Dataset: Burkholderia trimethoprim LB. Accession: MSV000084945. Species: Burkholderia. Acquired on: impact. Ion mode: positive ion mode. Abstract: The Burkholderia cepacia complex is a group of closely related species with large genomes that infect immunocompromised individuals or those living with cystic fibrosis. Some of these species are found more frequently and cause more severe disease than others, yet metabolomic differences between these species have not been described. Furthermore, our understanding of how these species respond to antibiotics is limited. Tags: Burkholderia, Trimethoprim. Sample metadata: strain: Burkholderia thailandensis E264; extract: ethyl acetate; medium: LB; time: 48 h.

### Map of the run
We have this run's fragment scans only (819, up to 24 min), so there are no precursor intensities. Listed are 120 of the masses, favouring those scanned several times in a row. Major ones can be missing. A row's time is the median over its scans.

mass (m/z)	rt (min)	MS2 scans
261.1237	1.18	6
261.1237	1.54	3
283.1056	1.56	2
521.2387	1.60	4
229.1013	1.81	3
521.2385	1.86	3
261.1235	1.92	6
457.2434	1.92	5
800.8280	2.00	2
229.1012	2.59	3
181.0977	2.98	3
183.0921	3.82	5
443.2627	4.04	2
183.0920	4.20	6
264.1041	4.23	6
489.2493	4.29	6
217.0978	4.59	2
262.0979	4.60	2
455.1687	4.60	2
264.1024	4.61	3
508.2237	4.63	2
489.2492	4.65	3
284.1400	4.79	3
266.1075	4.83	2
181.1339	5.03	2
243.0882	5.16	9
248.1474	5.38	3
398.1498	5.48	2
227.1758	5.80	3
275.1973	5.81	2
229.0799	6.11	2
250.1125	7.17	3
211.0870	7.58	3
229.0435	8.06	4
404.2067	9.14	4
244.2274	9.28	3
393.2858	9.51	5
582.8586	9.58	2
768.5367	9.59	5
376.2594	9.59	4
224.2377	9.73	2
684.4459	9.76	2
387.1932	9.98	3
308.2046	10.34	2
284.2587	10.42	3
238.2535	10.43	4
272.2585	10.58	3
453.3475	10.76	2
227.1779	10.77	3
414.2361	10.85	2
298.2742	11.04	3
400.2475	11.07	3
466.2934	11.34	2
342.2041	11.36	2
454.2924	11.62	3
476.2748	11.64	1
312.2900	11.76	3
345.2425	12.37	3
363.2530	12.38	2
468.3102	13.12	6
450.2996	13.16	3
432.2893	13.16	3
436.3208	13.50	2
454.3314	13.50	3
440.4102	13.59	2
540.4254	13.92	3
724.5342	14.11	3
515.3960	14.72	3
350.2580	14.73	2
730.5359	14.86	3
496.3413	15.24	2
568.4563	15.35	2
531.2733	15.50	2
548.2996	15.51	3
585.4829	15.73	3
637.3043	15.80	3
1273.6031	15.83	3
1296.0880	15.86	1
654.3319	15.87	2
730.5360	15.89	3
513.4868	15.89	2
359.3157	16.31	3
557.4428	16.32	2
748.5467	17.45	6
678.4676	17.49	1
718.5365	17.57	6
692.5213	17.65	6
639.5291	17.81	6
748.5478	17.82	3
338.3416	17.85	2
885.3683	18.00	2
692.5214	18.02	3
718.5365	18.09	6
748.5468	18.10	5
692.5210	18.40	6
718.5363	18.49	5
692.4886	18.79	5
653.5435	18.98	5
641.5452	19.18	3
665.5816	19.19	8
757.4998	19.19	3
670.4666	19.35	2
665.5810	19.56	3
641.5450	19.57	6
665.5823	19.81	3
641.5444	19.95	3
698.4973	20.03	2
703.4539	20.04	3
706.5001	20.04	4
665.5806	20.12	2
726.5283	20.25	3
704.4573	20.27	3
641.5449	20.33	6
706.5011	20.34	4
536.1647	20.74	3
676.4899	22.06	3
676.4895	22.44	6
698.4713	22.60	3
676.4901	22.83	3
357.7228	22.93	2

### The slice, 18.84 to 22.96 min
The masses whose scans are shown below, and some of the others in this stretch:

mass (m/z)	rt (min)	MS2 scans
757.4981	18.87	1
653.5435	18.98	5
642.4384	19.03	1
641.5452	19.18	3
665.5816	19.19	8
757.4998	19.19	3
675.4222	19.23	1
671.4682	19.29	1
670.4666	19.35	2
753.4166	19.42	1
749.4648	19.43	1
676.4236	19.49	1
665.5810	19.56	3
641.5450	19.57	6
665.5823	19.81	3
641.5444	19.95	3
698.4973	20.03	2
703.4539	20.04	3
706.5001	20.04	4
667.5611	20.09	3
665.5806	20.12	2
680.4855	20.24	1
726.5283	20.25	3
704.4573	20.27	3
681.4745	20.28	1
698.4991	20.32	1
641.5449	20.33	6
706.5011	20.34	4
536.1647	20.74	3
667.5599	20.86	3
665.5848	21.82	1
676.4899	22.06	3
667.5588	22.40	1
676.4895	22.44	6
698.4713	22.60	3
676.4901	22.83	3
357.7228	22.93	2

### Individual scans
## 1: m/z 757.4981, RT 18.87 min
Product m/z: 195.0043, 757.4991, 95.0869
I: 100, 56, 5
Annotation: Likely formula C39H75O10P ([M+Na]+, ion C39H75NaO10P+). (p = 0.90).
Peaks: 195.0043 C3H9NaO6P+; 757.4991 precursor

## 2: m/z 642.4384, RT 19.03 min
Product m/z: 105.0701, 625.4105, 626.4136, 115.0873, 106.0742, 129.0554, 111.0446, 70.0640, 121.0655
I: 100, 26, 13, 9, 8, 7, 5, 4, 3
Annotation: Tentative composition C38H60NO7+. (p = 0.63).
Possible structures for C38H56O7 [M+NH4]+ (probability): CCCCCCCCCCCCCCCC(=O)OCC(O)C1OC(c2ccc(C)cc2)OC2COC(c3ccc(C)cc3)OC21 (in silico) 16%; other 84%
Peaks: 105.0701 C8H9+; 111.0446 C6H7O2+; 129.0554 C6H9O3+; 625.4105 C38H57O7+ (loss of NH3)

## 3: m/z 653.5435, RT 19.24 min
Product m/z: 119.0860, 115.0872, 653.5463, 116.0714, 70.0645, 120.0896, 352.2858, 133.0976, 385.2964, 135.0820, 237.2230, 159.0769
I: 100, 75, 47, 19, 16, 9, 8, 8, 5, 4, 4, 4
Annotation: Likely formula C38H72N2O6 ([M+H]+, ion C38H73N2O6+). This scan alone may not settle the call. (p = 0.79).
Possible structures for C38H72N2O6 [M+H]+ (probability): CC(C)CCCCCCCCCCCC(CC(=O)NC(CCCN)C(=O)O)OC(=O)CC(=O)CCCCCCCCCCC(C)C (in silico) 12%; other 88%
Peaks: 70.0645 C4H8N+; 115.0872 C5H11N2O+; 116.0714 C5H10NO2+; 119.0860 C9H11+; 133.0976 C5H13N2O2+; 237.2230 C16H29O+; 352.2858 C21H38NO3+; 385.2964 C22H41O5+; 653.5463 precursor

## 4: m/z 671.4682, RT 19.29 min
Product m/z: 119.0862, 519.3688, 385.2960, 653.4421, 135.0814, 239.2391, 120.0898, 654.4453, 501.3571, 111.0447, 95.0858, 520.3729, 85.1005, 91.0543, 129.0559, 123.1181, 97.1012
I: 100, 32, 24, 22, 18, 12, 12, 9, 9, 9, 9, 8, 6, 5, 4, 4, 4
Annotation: Fragments with one fitting formula: 135.0814 C9H11O+, 119.0862 C9H11+, 111.0447 C6H7O2+, 95.0858 C7H11+, 85.1005 C6H13+.

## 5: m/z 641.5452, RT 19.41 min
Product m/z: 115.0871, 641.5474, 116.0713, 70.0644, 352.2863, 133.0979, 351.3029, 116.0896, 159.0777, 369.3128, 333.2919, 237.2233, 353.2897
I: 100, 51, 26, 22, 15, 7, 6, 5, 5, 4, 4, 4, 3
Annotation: Likely formula C37H72N2O6 ([M+H]+, ion C37H73N2O6+). (p = 0.83). Likely class: Carboxylic acids and derivatives.
Peaks: 70.0644 C4H8N+; 115.0871 C5H11N2O+; 116.0713 C5H10NO2+; 133.0979 C5H13N2O2+; 333.2919 C21H37N2O+; 351.3029 C21H39N2O2+; 352.2863 C21H38NO3+; 369.3128 C21H41N2O3+; 641.5474 precursor

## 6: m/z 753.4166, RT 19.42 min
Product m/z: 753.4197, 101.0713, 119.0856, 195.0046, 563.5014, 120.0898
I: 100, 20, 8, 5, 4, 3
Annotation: Fragments with one fitting formula: 119.0856 C9H11+, 101.0713 C4H9N2O+.

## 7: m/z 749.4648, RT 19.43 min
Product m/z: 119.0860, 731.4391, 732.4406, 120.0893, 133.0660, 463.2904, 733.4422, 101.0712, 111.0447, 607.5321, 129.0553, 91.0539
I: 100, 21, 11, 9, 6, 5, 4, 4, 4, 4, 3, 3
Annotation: Precursor loses NH3 to 732.4406. Fragments with one fitting formula: 119.0860 C9H11+. Ranked ion formulas (unconfirmed): C46H61N4O5+ 0.30.

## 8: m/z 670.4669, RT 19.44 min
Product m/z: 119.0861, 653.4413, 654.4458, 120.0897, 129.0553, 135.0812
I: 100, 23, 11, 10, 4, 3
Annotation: Tentative composition C40H64NO7+. (p = 0.77).
Peaks: 119.0861 C9H11+; 653.4413 C40H61O7+ (loss of NH3)

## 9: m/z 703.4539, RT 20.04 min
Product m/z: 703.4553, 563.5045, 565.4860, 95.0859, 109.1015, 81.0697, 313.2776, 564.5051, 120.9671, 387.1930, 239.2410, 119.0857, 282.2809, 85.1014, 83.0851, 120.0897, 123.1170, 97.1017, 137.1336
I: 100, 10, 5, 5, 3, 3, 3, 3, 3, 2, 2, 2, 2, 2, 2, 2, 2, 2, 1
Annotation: Tentative composition C42H64NaO7+. This ion alone may not settle the call.

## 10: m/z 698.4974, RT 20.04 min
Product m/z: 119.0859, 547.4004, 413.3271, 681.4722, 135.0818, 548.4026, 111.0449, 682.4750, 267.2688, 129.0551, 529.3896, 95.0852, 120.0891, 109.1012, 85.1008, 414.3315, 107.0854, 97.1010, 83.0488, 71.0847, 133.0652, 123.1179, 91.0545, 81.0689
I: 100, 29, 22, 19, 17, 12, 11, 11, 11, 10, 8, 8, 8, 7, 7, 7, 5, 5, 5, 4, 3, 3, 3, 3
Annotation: Tentative composition C42H68NO7+. (p = 0.64).
Possible structures for C42H64O7 [M+NH4]+ (probability): CCCCCCCCCCCCCCCCCC(=O)OCC(O)C1OC(c2ccc(C)c(C)c2)OC2COC(c3ccc(C)c(C)c3)OC21 33%; other 67%
Peaks: 71.0847 C5H11+; 83.0488 C5H7O+; 85.1008 C6H13+; 95.0852 C7H11+; 97.1010 C7H13+; 107.0854 C8H11+; 109.1012 C8H13+; 111.0449 C6H7O2+; 119.0859 C9H11+; 129.0551 C6H9O3+; 267.2688 C18H35O+; 413.3271 C24H45O5+; 529.3896 C33H53O5+ (loss of C9H15NO2); 547.4004 C33H55O6+ (loss of C9H13NO); 681.4722 C42H65O7+ (loss of NH3)

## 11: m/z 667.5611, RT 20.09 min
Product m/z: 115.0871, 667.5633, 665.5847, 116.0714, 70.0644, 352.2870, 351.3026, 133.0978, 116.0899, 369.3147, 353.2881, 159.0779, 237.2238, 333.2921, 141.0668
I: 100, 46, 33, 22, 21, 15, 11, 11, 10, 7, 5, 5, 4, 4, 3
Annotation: Likely formula C39H74N2O6 ([M+H]+, ion C39H75N2O6+). (p = 0.87). Likely class: Carboxylic acids and derivatives.
Possible structures for C39H74N2O6 [M+H]+ (probability): CCCCCCC=CCCCCCCCC(O)CC(=O)OC(CCCCCCCCCCCCC)CC(=O)NC(CCCN)C(=O)O (in silico) 11%; other 89%
Peaks: 70.0644 C4H8N+; 115.0871 C5H11N2O+; 116.0714 C5H10NO2+; 133.0978 C5H13N2O2+; 333.2921 C21H37N2O+; 351.3026 C21H39N2O2+; 352.2870 C21H38NO3+; 667.5633 precursor

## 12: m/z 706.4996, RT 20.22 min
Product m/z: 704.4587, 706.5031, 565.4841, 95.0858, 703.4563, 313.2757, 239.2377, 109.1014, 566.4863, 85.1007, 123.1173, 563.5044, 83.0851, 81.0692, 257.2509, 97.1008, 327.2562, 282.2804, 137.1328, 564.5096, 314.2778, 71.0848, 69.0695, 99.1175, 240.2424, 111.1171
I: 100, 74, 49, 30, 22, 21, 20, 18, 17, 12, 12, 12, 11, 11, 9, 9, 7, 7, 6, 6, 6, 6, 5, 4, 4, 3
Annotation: Composition C37H73NO9P+; not identified further. (p = 0.94).
Peaks: 69.0695 C5H9+; 71.0848 C5H11+; 81.0692 C6H9+; 83.0851 C6H11+; 85.1007 C6H13+; 95.0858 C7H11+; 97.1008 C7H13+; 99.1175 C7H15+; 109.1014 C8H13+; 123.1173 C9H15+; 137.1328 C10H17+; 239.2377 C16H31O+; 282.2804 C18H36NO+; 313.2757 C19H37O3+; 563.5044 C36H67O4+ (loss of CH6NO5P); 565.4841 C35H65O5+ (loss of C2H8NO4P); 706.5031 precursor

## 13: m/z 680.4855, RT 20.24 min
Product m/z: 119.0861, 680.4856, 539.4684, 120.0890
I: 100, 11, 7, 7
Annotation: Fragments with one fitting formula: 119.0861 C9H11+. Ranked ion formulas (unconfirmed): C37H66N3O8+ 0.15.

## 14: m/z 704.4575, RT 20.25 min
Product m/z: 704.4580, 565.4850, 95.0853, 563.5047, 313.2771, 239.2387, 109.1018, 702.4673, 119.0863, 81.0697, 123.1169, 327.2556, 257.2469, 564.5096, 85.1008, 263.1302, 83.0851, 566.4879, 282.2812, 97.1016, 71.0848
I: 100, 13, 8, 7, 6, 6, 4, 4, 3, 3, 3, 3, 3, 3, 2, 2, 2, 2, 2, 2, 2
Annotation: Fragments with one fitting formula: 123.1169 C9H15+, 119.0863 C9H11+, 109.1018 C8H13+, 97.1016 C7H13+, 95.0853 C7H11+, 85.1008 C6H13+, 83.0851 C6H11+, 81.0697 C6H9+, 71.0848 C5H11+.

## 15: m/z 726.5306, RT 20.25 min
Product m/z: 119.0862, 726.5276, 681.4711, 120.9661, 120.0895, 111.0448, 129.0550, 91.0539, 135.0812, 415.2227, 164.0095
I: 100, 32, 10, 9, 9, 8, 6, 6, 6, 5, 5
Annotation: Precursor loses C2H7N to 681.4711. Fragments with one fitting formula: 135.0812 C9H11O+, 129.0550 C6H9O3+, 119.0862 C9H11+, 111.0448 C6H7O2+, 91.0539 C7H7+.

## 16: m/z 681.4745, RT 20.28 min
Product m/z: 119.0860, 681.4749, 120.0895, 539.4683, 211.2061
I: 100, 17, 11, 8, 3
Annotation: Tentative composition C42H65O7+. This ion alone may not settle the call. (p = 0.70).
Peaks: 119.0860 C9H11+; 681.4749 precursor

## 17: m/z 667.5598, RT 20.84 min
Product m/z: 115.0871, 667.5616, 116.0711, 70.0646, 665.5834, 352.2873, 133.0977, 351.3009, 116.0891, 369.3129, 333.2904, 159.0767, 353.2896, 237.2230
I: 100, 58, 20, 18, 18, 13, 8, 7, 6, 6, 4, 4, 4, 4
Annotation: Likely formula C39H74N2O6 ([M+H]+, ion C39H75N2O6+). (p = 0.87).
Possible structures for C39H74N2O6 [M+H]+ (probability): CCCCCCC=CCCCCCCCC(O)CC(=O)OC(CCCCCCCCCCCCC)CC(=O)NC(CCCN)C(=O)O (in silico) 11%; other 89%
Peaks: 70.0646 C4H8N+; 115.0871 C5H11N2O+; 116.0711 C5H10NO2+; 133.0977 C5H13N2O2+; 159.0767 C6H11N2O3+; 333.2904 C21H37N2O+; 351.3009 C21H39N2O2+; 369.3129 C21H41N2O3+; 667.5616 precursor

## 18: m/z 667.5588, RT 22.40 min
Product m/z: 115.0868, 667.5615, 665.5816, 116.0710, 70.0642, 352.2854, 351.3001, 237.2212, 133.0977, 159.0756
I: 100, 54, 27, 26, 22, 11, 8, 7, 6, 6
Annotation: Likely formula C39H74N2O6 ([M+H]+, ion C39H75N2O6+). (p = 0.86). Likely class: Carboxylic acids and derivatives.
Possible structures for C39H74N2O6 [M+H]+ (probability): CCCCCCC=CCCCCCCCC(O)CC(=O)OC(CCCCCCCCCCCCC)CC(=O)NC(CCCN)C(=O)O (in silico) 11%; other 89%
Peaks: 115.0868 C5H11N2O+; 116.0710 C5H10NO2+; 133.0977 C5H13N2O2+; 237.2212 C16H29O+; 351.3001 C21H39N2O2+; 352.2854 C21H38NO3+; 667.5615 precursor

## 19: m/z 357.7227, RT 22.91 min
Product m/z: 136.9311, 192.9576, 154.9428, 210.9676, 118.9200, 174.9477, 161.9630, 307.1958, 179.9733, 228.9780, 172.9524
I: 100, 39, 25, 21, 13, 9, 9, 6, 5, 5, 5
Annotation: Likely inorganic or metal-containing ion. (p = 0.80)

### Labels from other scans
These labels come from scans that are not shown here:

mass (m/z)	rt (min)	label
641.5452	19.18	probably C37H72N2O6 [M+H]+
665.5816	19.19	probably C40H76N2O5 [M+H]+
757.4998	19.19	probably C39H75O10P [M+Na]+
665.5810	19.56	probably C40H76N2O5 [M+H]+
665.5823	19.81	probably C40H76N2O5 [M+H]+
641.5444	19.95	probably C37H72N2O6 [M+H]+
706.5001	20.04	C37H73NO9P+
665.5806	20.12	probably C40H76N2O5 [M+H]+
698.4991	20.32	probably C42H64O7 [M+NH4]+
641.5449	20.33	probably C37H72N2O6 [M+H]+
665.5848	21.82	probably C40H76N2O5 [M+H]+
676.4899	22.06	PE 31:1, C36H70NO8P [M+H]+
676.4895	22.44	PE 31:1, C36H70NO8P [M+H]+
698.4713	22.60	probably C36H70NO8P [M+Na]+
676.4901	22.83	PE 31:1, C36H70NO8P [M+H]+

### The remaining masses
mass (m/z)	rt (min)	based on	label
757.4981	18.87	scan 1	probably C39H75O10P [M+Na]+
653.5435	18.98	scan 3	probably C38H72N2O6 [M+H]+
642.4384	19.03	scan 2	tentatively C38H60NO7+
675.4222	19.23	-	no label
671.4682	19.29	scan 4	no label
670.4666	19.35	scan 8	tentatively C40H64NO7+
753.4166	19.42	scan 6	no label
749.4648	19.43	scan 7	no label
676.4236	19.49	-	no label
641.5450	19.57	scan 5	probably C37H72N2O6 [M+H]+
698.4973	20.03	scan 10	tentatively C42H68NO7+
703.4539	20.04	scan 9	tentatively C42H64NaO7+
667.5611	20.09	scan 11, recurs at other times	probably C39H74N2O6 [M+H]+ (perhaps background, or a peak's tail)
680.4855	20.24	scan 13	no label
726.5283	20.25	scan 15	no label
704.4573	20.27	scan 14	no label
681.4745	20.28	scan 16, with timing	probably [M+H]+ of the molecule that gives 698.4991 (C42H64O7)
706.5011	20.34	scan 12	C37H73NO9P+
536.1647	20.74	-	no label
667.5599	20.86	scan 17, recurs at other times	probably C39H74N2O6 [M+H]+ (perhaps background, or a peak's tail)
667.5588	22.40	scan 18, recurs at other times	probably C39H74N2O6 [M+H]+ (perhaps background, or a peak's tail)
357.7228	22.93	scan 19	probably an inorganic or metal-containing ion

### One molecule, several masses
- At 20.32 min, 2 masses probably come from one molecule, C42H64O7: 698.4991 [M+NH4]+ and 681.4745 [M+H]+.